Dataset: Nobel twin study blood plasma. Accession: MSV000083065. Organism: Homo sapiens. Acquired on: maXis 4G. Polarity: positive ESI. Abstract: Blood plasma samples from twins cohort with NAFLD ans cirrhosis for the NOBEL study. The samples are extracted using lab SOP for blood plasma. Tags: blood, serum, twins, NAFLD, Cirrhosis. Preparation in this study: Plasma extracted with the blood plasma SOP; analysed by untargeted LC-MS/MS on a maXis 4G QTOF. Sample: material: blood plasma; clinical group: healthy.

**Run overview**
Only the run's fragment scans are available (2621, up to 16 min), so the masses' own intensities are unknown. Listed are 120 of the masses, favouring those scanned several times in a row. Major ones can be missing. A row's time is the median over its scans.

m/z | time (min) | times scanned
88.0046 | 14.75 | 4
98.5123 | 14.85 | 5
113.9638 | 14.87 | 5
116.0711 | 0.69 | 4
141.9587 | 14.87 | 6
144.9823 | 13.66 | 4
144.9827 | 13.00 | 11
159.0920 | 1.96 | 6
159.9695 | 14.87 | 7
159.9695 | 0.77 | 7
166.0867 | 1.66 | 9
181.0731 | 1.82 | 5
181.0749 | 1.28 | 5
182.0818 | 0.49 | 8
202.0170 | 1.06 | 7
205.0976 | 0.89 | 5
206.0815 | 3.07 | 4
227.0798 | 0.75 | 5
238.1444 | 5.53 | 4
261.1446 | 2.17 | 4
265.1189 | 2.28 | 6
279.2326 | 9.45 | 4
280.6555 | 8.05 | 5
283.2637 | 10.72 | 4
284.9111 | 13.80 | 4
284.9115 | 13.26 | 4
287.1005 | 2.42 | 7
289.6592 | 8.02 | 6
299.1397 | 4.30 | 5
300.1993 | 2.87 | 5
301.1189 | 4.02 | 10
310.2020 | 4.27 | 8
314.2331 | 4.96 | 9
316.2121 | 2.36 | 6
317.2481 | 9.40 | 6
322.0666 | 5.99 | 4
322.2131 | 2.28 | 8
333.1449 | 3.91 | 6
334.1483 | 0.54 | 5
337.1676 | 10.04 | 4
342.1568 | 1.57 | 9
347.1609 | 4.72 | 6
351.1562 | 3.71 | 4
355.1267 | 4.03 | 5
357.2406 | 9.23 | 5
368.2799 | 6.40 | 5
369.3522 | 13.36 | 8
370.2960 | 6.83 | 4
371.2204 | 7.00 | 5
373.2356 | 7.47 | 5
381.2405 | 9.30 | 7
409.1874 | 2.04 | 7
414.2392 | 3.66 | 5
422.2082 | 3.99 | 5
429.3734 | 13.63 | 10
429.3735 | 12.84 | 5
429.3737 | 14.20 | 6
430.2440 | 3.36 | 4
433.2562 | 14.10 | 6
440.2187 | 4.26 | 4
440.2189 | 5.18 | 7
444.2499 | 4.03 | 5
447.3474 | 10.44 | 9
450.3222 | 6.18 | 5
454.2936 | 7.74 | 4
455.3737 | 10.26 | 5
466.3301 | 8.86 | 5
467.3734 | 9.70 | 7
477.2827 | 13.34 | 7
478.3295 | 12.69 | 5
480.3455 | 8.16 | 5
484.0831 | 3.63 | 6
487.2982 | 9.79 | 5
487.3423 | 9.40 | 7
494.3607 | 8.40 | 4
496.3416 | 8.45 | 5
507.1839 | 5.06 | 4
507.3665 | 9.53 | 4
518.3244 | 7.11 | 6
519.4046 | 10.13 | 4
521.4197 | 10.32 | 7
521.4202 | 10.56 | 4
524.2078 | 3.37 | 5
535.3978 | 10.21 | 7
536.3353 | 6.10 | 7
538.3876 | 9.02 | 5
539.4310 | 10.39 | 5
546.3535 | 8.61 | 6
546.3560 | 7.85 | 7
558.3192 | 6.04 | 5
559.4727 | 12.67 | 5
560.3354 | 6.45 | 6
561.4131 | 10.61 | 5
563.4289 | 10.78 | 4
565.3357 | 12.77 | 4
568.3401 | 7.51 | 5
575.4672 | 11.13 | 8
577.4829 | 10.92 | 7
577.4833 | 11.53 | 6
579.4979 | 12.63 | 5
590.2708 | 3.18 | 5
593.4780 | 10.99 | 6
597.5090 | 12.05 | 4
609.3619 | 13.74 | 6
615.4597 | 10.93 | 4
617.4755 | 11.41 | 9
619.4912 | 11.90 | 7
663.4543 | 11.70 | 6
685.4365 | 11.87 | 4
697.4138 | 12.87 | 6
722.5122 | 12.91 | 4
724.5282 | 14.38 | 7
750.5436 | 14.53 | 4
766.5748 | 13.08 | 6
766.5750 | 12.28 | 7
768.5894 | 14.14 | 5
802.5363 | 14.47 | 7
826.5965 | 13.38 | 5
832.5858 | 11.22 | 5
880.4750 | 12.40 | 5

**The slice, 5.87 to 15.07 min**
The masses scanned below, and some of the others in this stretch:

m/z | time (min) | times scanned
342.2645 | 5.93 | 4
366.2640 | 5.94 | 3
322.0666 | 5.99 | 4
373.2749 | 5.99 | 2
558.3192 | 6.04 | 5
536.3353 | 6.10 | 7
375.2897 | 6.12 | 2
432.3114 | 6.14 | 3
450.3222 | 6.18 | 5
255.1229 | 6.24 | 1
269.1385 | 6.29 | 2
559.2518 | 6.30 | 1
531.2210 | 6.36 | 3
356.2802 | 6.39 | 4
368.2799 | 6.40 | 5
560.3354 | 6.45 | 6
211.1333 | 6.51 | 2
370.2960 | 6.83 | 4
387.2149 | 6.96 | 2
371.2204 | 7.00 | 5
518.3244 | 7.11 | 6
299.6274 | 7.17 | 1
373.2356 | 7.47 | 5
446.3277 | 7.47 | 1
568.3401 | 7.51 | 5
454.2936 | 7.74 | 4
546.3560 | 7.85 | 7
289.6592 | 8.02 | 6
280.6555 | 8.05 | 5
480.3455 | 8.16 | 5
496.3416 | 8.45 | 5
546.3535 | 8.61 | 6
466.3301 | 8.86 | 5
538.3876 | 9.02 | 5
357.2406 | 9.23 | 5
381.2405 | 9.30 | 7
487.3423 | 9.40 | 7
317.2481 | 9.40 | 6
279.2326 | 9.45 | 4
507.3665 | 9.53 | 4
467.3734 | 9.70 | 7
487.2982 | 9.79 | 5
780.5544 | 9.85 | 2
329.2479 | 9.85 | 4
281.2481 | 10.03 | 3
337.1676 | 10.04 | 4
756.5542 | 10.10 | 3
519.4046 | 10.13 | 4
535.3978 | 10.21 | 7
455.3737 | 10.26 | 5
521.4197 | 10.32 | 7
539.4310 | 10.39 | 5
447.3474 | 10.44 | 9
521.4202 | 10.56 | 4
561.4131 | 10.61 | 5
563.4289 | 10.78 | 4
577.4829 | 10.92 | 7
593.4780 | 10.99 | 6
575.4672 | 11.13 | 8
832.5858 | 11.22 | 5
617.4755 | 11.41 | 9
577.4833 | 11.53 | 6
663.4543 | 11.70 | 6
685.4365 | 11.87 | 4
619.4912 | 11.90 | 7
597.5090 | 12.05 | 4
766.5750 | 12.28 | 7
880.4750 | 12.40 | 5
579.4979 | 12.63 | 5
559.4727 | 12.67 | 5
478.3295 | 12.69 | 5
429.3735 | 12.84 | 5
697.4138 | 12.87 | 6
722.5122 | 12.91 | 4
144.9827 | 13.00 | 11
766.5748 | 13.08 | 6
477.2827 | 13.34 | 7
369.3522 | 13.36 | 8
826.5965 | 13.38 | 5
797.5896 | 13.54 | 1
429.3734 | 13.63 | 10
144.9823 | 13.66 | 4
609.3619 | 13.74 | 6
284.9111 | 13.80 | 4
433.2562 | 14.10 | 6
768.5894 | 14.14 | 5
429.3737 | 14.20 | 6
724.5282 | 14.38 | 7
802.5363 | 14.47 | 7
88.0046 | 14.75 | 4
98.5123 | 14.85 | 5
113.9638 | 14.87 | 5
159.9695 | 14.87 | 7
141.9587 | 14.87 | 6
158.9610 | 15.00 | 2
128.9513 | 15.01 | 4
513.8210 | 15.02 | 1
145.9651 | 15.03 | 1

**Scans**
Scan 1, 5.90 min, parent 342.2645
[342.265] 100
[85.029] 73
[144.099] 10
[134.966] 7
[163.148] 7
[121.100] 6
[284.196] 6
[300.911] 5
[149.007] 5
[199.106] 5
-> Composition C19H36NO4+; not identified further.
Peaks:
  85.029 = C4H5O2+
  163.148 = C12H19+
  342.265 = C19H36NO4+ precursor

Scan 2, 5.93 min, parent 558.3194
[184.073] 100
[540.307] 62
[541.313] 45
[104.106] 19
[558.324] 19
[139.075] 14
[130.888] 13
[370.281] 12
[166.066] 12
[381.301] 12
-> Composition C28H49NO8P+; not identified further.
Peaks:
  139.075 = C8H11O2+
  166.066 = C12H8N+
  184.073 = C5H15NO4P+
  381.301 = C23H41O4+
  540.307 = C28H47NO7P+ (H2O lost)
  558.324 = C28H49NO8P+ precursor

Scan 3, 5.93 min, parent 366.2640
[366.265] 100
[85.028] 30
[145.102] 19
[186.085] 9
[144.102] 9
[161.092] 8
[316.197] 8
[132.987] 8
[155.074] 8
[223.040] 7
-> Lipid: CAR 14:3 (C21H35NO4, [M+H]+). The chain is known only by its carbons and double bonds.
Peaks:
  85.028 = C4H5O2+
  144.102 = C7H14NO2+
  145.102 = C11H13+
  366.265 = C21H36NO4+ precursor

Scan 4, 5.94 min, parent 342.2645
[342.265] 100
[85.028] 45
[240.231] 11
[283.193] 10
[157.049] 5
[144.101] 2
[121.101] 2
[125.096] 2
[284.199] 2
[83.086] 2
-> Level 3: CAR 12:1 | C19H35NO4 | [M+H]+.
Peaks:
  83.086 = C6H11+
  85.028 = C4H5O2+
  121.101 = C9H13+
  125.096 = C8H13O+
  157.049 = C7H9O4+
  342.265 = C19H36NO4+ precursor

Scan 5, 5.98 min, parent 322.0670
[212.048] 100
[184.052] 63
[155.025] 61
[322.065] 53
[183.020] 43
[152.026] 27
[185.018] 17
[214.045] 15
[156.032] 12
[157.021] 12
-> Putatively Clopidogrel (C16H16ClNO2S, [M+H]+): COC(=O)C(c1ccccc1Cl)N1CCc2sccc2C1.
Peaks:
  152.026 = C8H7ClN+
  155.025 = C8H8ClO+
  183.020 = C9H8ClO2+
  184.052 = C9H11ClNO+
  185.018 = C9H10ClS+
  212.048 = C10H11ClNO2+
  214.045 = C10H13ClNS+
  322.065 = C16H17ClNO2S+ precursor

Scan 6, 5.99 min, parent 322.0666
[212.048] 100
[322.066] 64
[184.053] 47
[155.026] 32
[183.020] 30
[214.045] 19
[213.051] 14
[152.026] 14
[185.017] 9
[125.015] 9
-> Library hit: Clopidogrel; C16H16ClNO2S; [M+H]+; c1ccc(Cl)c(C(C(=O)OC)N2CCc3sccc3C2)c1.
Peaks:
  125.015 = C7H6Cl+ chlorobenzyl
  152.026 = C8H7ClN+
  155.026 = C8H8ClO+
  183.020 = C9H8ClO2+
  184.053 = C9H11ClNO+
  212.048 = C10H11ClNO2+
  214.045 = C10H13ClNS+
  322.066 = C16H17ClNO2S+ precursor

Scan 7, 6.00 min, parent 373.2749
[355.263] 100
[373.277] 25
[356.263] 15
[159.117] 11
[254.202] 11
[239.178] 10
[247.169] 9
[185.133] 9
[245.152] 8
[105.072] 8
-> Composition C24H37O3+; not identified further.
Peaks:
  159.117 = C12H15+
  185.133 = C14H17+
  247.169 = C16H23O2+
  355.263 = C24H35O2+ (H2O lost)
  373.277 = C24H37O3+ precursor

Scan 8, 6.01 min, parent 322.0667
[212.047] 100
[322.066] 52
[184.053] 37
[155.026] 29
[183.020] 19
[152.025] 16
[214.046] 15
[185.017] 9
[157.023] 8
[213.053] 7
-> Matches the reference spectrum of Clopidogrel. Formula C16H16ClNO2S, ion [M+H]+, structure COC(=O)C(c1ccccc1Cl)N1CCc2sccc2C1.
Peaks:
  155.026 = C8H8ClO+
  183.020 = C9H8ClO2+
  184.053 = C9H11ClNO+
  212.047 = C10H11ClNO2+
  214.046 = C10H13ClNS+
  322.066 = C16H17ClNO2S+ precursor

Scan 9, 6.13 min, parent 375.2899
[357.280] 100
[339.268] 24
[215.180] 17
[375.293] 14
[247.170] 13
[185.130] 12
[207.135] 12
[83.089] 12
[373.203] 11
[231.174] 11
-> Composition C24H39O3+; not identified further. Likely class: Steroids and steroid derivatives.
Peaks:
  215.180 = C16H23+
  231.174 = C16H23O+
  247.170 = C16H23O2+
  339.268 = C24H35O+ (2 H2O lost)
  357.280 = C24H37O2+ (H2O lost)
  375.293 = C24H39O3+ precursor

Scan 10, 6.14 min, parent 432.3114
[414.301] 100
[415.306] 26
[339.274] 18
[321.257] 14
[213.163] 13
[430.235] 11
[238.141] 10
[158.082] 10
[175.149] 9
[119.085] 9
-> Composition C26H42NO4+; not identified further.
Peaks:
  119.085 = C9H11+
  175.149 = C13H19+
  213.163 = C16H21+
  321.257 = C24H33+
  414.301 = C26H40NO3+ (H2O lost)

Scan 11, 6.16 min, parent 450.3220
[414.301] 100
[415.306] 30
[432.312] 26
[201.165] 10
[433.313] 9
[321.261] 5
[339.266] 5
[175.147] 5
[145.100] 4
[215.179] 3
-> C26H43NO5, seen as [M+H]+. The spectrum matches Glycoursodeoxycholic acid, CC(CCC(=O)NCC(=O)O)C1CCC2C3C(O)CC4CC(O)CCC4(C)C3CCC12C (MSI level 2).
Peaks:
  215.179 = C16H23+
  414.301 = C26H40NO3+ (2 H2O lost)
  432.312 = C26H42NO4+ (H2O lost)

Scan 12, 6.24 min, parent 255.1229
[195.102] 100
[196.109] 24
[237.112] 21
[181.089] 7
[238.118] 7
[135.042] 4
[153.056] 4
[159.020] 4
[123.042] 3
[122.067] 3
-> Likely formula C13H18O5 ([M+H]+, ion C13H19O5+).
Peaks:
  195.102 = C11H15O3+ (C2H4O2 lost)
  237.112 = C13H17O4+ (H2O lost)

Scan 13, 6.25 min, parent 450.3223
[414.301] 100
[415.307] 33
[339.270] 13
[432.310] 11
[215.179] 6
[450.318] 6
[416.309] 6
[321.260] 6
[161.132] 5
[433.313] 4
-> Glycoursodeoxycholic acid, CC(CCC(=O)NCC(=O)O)C1CCC2C3C(O)CC4CC(O)CCC4(C)C3CCC12C or a close isomer (C26H43NO5, [M+H]+). Likely class: Steroids and steroid derivatives.
Peaks:
  215.179 = C16H23+
  414.301 = C26H40NO3+ (2 H2O lost)
  432.310 = C26H42NO4+ (H2O lost)
  450.318 = C26H44NO5+ precursor

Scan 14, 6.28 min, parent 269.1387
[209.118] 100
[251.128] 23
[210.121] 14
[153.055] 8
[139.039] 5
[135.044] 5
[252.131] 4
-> Composition C14H21O5+; not identified further.
Peaks:
  135.044 = C8H7O2+
  139.039 = C7H7O3+
  153.055 = C8H9O3+
  209.118 = C12H17O3+ (C2H4O2 lost)
  251.128 = C14H19O4+ (H2O lost)

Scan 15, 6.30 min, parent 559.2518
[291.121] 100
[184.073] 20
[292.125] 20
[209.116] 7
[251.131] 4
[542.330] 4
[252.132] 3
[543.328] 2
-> Ion formula probably C28H40NaO10+.
Peaks:
  291.121 = C14H20NaO5+

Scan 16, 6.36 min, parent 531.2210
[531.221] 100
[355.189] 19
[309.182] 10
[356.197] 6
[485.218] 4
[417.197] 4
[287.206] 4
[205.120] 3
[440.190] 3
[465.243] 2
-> Composition C26H36NaO10+; not identified further.
Peaks:
  205.120 = C11H18NaO2+
  309.182 = C19H26NaO2+
  355.189 = C20H28NaO4+
  356.197 = C20H29NaO4+•
  531.221 = C26H36NaO10+ precursor

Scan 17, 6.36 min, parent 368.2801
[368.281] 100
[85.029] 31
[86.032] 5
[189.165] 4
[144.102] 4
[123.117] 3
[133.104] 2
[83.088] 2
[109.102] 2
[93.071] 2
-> Composition C21H38NO4+; not identified further.
Peaks:
  85.029 = C4H5O2+
  93.071 = C7H9+
  109.102 = C8H13+
  123.117 = C9H15+
  144.102 = C7H14NO2+
  189.165 = C14H21+
  368.281 = C21H38NO4+ precursor

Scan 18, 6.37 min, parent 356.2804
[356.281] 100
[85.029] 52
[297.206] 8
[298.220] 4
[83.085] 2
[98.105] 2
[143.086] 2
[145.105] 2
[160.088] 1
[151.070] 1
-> Composition C20H38NO4+; not identified further.
Peaks:
  83.085 = C6H11+
  85.029 = C4H5O2+
  297.206 = C17H29O4+ (C3H9N lost)
  356.281 = C20H38NO4+ precursor

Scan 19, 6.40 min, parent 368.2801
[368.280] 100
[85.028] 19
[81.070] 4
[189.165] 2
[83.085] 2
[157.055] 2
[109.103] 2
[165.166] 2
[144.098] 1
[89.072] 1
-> Composition C21H38NO4+; not identified further.
Peaks:
  81.070 = C6H9+
  83.085 = C6H11+
  85.028 = C4H5O2+
  189.165 = C14H21+
  368.280 = C21H38NO4+ precursor

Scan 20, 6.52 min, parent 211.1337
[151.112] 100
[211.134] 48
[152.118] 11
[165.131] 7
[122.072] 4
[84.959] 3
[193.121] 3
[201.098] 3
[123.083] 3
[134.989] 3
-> Composition C12H19O3+; not identified further. This scan alone may not settle the call.
Peaks:
  151.112 = C10H15O+ (C2H4O2 lost)
  211.134 = C12H19O3+ precursor

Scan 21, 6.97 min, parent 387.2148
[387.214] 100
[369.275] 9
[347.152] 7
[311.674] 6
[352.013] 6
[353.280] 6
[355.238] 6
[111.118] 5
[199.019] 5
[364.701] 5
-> No formula scored well. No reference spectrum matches.

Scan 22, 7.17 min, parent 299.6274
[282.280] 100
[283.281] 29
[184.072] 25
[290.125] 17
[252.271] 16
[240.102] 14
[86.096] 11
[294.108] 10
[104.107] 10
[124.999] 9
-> By mass alone: 86.096 C5H12N+. No formula scored well. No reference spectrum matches.

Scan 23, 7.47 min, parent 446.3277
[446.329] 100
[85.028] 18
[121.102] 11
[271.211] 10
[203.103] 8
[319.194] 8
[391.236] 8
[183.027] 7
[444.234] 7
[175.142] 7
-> Ion formula probably C27H44NO4+.

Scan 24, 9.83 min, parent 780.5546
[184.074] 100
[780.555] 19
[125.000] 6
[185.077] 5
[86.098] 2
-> [M+H]+ of PC 36:5, C44H78NO8P (rule-based lipid annotation). Only the total of carbons and double bonds is known.
Peaks:
  125.000 = C2H6O4P+
  184.074 = C5H15NO4P+
  780.555 = C44H79NO8P+ precursor

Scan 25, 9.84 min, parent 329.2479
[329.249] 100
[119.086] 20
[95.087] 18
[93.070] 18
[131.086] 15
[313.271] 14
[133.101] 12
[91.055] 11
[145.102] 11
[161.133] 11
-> Composition C22H33O2+; not identified further.
Peaks:
  91.055 = C7H7+
  93.070 = C7H9+
  119.086 = C9H11+
  131.086 = C10H11+
  133.101 = C10H13+
  145.102 = C11H13+
  161.133 = C12H17+
  329.249 = C22H33O2+ precursor

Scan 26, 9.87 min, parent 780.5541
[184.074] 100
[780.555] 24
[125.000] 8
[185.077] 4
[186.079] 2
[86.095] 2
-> phosphatidylcholine; PC 36:5; C44H78NO8P; [M+H]+. Only the total of carbons and double bonds is known.
Peaks:
  125.000 = C2H6O4P+
  184.074 = C5H15NO4P+
  780.555 = C44H79NO8P+ precursor

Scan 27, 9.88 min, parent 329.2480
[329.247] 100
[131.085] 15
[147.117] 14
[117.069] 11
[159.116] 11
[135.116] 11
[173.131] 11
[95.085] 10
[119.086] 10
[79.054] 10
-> Composition C22H33O2+; not identified further.
Peaks:
  79.054 = C6H7+
  95.085 = C7H11+
  117.069 = C9H9+
  119.086 = C9H11+
  131.085 = C10H11+
  135.116 = C10H15+
  147.117 = C11H15+
  159.116 = C12H15+
  329.247 = C22H33O2+ precursor

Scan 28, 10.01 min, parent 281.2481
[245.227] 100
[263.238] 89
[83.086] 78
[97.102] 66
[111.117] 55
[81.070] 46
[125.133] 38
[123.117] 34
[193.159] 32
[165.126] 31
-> Composition C18H33O2+; not identified further. Likely class: Fatty Acyls.
Peaks:
  81.070 = C6H9+
  83.086 = C6H11+
  97.102 = C7H13+
  111.117 = C8H15+
  123.117 = C9H15+
  125.133 = C9H17+
  193.159 = C13H21O+ (C5H12O lost)
  245.227 = C18H29+ (2 H2O lost)

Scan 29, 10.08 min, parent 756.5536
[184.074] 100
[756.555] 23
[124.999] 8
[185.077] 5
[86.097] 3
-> [M+H]+ of PC 34:3, C42H78NO8P (rule-based lipid annotation).
Peaks:
  184.074 = C5H15NO4P+
  756.555 = C42H79NO8P+ precursor

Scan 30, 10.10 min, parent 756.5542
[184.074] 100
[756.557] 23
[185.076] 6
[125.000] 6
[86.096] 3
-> Likely formula C42H78NO8P ([M+H]+, ion C42H79NO8P+). Likely class: Glycerophospholipids.
Peaks:
  125.000 = C2H6O4P+
  184.074 = C5H15NO4P+
  756.557 = C42H79NO8P+ precursor

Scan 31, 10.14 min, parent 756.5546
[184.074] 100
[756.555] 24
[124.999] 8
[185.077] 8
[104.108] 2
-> Likely formula C42H78NO8P ([M+H]+, ion C42H79NO8P+). Likely class: Glycerophospholipids.
Peaks:
  124.999 = C2H6O4P+
  184.074 = C5H15NO4P+
  756.555 = C42H79NO8P+ precursor

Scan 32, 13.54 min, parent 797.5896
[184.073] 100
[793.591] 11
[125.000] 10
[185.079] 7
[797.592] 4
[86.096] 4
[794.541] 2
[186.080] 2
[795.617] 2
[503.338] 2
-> Ion formula probably C45H83NO8P+.

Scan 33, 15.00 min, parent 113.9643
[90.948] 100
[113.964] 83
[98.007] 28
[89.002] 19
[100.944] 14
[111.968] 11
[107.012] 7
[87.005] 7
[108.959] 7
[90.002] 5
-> Reads as iron adduct ion (FeC2H4NO+).

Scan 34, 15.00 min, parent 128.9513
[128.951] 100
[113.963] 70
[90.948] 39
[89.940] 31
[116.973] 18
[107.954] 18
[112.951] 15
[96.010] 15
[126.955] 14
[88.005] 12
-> Reads as inorganic or metal-containing ion.

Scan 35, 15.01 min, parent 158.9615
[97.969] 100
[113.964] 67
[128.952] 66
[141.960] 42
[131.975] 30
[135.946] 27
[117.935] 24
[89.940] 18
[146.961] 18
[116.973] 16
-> Reads as salt cluster ion.

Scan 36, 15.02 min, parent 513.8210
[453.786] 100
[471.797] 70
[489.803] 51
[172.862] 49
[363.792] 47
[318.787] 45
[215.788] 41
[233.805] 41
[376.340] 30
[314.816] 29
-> Reads as inorganic or metal-containing ion.

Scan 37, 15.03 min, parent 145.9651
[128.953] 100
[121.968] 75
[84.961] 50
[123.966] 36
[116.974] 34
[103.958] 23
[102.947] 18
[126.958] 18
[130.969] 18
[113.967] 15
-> Reads as inorganic or metal-containing ion.

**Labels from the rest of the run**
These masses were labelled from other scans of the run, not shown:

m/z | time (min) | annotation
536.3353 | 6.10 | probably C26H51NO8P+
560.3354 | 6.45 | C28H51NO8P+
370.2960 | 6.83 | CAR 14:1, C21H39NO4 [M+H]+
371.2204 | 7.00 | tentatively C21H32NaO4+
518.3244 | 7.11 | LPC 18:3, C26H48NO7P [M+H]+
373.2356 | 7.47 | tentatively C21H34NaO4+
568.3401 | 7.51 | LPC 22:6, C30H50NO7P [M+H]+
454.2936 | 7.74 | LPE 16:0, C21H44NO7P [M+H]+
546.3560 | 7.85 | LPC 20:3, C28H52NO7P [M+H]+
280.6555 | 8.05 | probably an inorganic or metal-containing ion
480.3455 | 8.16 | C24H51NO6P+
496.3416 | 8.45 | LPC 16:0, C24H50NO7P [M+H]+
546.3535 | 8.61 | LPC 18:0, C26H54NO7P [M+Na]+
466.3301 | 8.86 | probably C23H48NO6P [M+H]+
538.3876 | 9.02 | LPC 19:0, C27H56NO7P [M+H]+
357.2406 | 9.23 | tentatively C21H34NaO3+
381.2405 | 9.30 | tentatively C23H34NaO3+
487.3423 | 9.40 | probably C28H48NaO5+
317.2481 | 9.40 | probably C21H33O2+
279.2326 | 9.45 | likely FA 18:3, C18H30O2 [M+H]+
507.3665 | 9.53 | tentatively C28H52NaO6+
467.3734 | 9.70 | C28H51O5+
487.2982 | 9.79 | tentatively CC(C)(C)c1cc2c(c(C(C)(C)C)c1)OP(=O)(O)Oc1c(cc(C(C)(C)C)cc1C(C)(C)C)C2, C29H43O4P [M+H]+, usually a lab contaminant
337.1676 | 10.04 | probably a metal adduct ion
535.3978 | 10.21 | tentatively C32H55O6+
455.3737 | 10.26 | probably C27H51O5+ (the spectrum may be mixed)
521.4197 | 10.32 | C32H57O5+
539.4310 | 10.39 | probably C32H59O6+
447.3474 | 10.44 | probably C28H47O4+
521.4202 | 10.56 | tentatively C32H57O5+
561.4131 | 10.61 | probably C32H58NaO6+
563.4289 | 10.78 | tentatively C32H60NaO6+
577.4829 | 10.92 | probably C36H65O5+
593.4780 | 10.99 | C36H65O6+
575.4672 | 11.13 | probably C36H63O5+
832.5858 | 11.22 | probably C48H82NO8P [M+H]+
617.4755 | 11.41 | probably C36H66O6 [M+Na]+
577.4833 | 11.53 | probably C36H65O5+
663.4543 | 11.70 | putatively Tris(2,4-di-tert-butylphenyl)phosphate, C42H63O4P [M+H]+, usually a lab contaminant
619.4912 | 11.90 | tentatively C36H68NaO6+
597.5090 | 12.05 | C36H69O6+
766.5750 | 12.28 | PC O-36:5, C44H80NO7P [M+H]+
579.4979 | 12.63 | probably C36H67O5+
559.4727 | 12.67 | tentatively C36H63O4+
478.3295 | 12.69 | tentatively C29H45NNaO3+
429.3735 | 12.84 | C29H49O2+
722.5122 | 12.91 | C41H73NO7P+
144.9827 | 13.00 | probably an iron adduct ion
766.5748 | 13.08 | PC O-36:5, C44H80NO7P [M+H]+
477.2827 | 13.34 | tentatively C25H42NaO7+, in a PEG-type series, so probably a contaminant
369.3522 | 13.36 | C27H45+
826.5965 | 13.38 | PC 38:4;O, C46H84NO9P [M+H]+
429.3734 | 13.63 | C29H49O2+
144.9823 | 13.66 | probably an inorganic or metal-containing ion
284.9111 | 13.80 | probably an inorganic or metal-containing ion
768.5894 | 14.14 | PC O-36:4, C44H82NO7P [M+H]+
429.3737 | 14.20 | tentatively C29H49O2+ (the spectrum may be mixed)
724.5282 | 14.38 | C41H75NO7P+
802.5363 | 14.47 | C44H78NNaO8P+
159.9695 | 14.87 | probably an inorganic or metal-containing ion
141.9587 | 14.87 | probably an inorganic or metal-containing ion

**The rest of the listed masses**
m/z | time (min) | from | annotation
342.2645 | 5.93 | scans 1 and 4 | CAR 12:1, C19H35NO4 [M+H]+
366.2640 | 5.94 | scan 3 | CAR 14:3, C21H35NO4 [M+H]+
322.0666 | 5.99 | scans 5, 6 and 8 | putatively Clopidogrel, C16H16ClNO2S [M+H]+
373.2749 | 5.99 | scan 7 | C24H37O3+
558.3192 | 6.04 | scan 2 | C28H49NO8P+
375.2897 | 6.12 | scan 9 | C24H39O3+
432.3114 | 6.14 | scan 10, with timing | probably [M+H-H2O]+ of the molecule that gives 450.3222 (putatively Glycoursodeoxycholic acid)
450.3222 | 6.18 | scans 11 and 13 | putatively Glycoursodeoxycholic acid, C26H43NO5 [M+H]+
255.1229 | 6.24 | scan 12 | probably C13H18O5 [M+H]+
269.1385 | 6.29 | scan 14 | C14H21O5+
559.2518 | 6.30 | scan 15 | tentatively C28H40NaO10+
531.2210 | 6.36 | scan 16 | C26H36NaO10+
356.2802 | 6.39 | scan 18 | C20H38NO4+
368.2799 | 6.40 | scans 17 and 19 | C21H38NO4+
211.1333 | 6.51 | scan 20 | probably C12H19O3+
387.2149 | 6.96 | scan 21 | unassigned
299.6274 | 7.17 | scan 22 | unassigned
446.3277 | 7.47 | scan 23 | tentatively C27H44NO4+
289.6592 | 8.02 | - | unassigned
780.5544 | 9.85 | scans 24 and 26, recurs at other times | PC 36:5, C44H78NO8P [M+H]+ (perhaps background, or a peak's tail)
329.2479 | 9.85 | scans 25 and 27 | C22H33O2+
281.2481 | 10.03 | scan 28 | C18H33O2+
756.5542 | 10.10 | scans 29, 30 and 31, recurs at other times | PC 34:3, C42H78NO8P [M+H]+ (perhaps background, or a peak's tail)
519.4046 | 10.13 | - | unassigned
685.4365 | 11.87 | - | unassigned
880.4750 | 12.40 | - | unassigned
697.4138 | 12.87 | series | probably a PEG-type polymer or detergent, one of a series with steps of C2H4O
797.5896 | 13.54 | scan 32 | perhaps an isotope peak of C45H83NO8P+
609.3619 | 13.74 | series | probably a PEG-type polymer or detergent, one of a series with steps of C2H4O
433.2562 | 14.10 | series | probably a PEG-type polymer or detergent, one of a series with steps of C2H4O
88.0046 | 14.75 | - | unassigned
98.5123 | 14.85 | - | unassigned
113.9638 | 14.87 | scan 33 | probably an iron adduct ion
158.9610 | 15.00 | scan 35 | probably a salt cluster ion
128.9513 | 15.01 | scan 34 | probably an inorganic or metal-containing ion
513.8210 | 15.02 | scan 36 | probably an inorganic or metal-containing ion
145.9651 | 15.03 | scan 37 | probably an inorganic or metal-containing ion

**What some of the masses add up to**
- At 6.18 min, 2 masses probably come from one molecule, putatively Glycoursodeoxycholic acid (C26H43NO5): 450.3222 [M+H]+ and 432.3114 [M+H-H2O]+.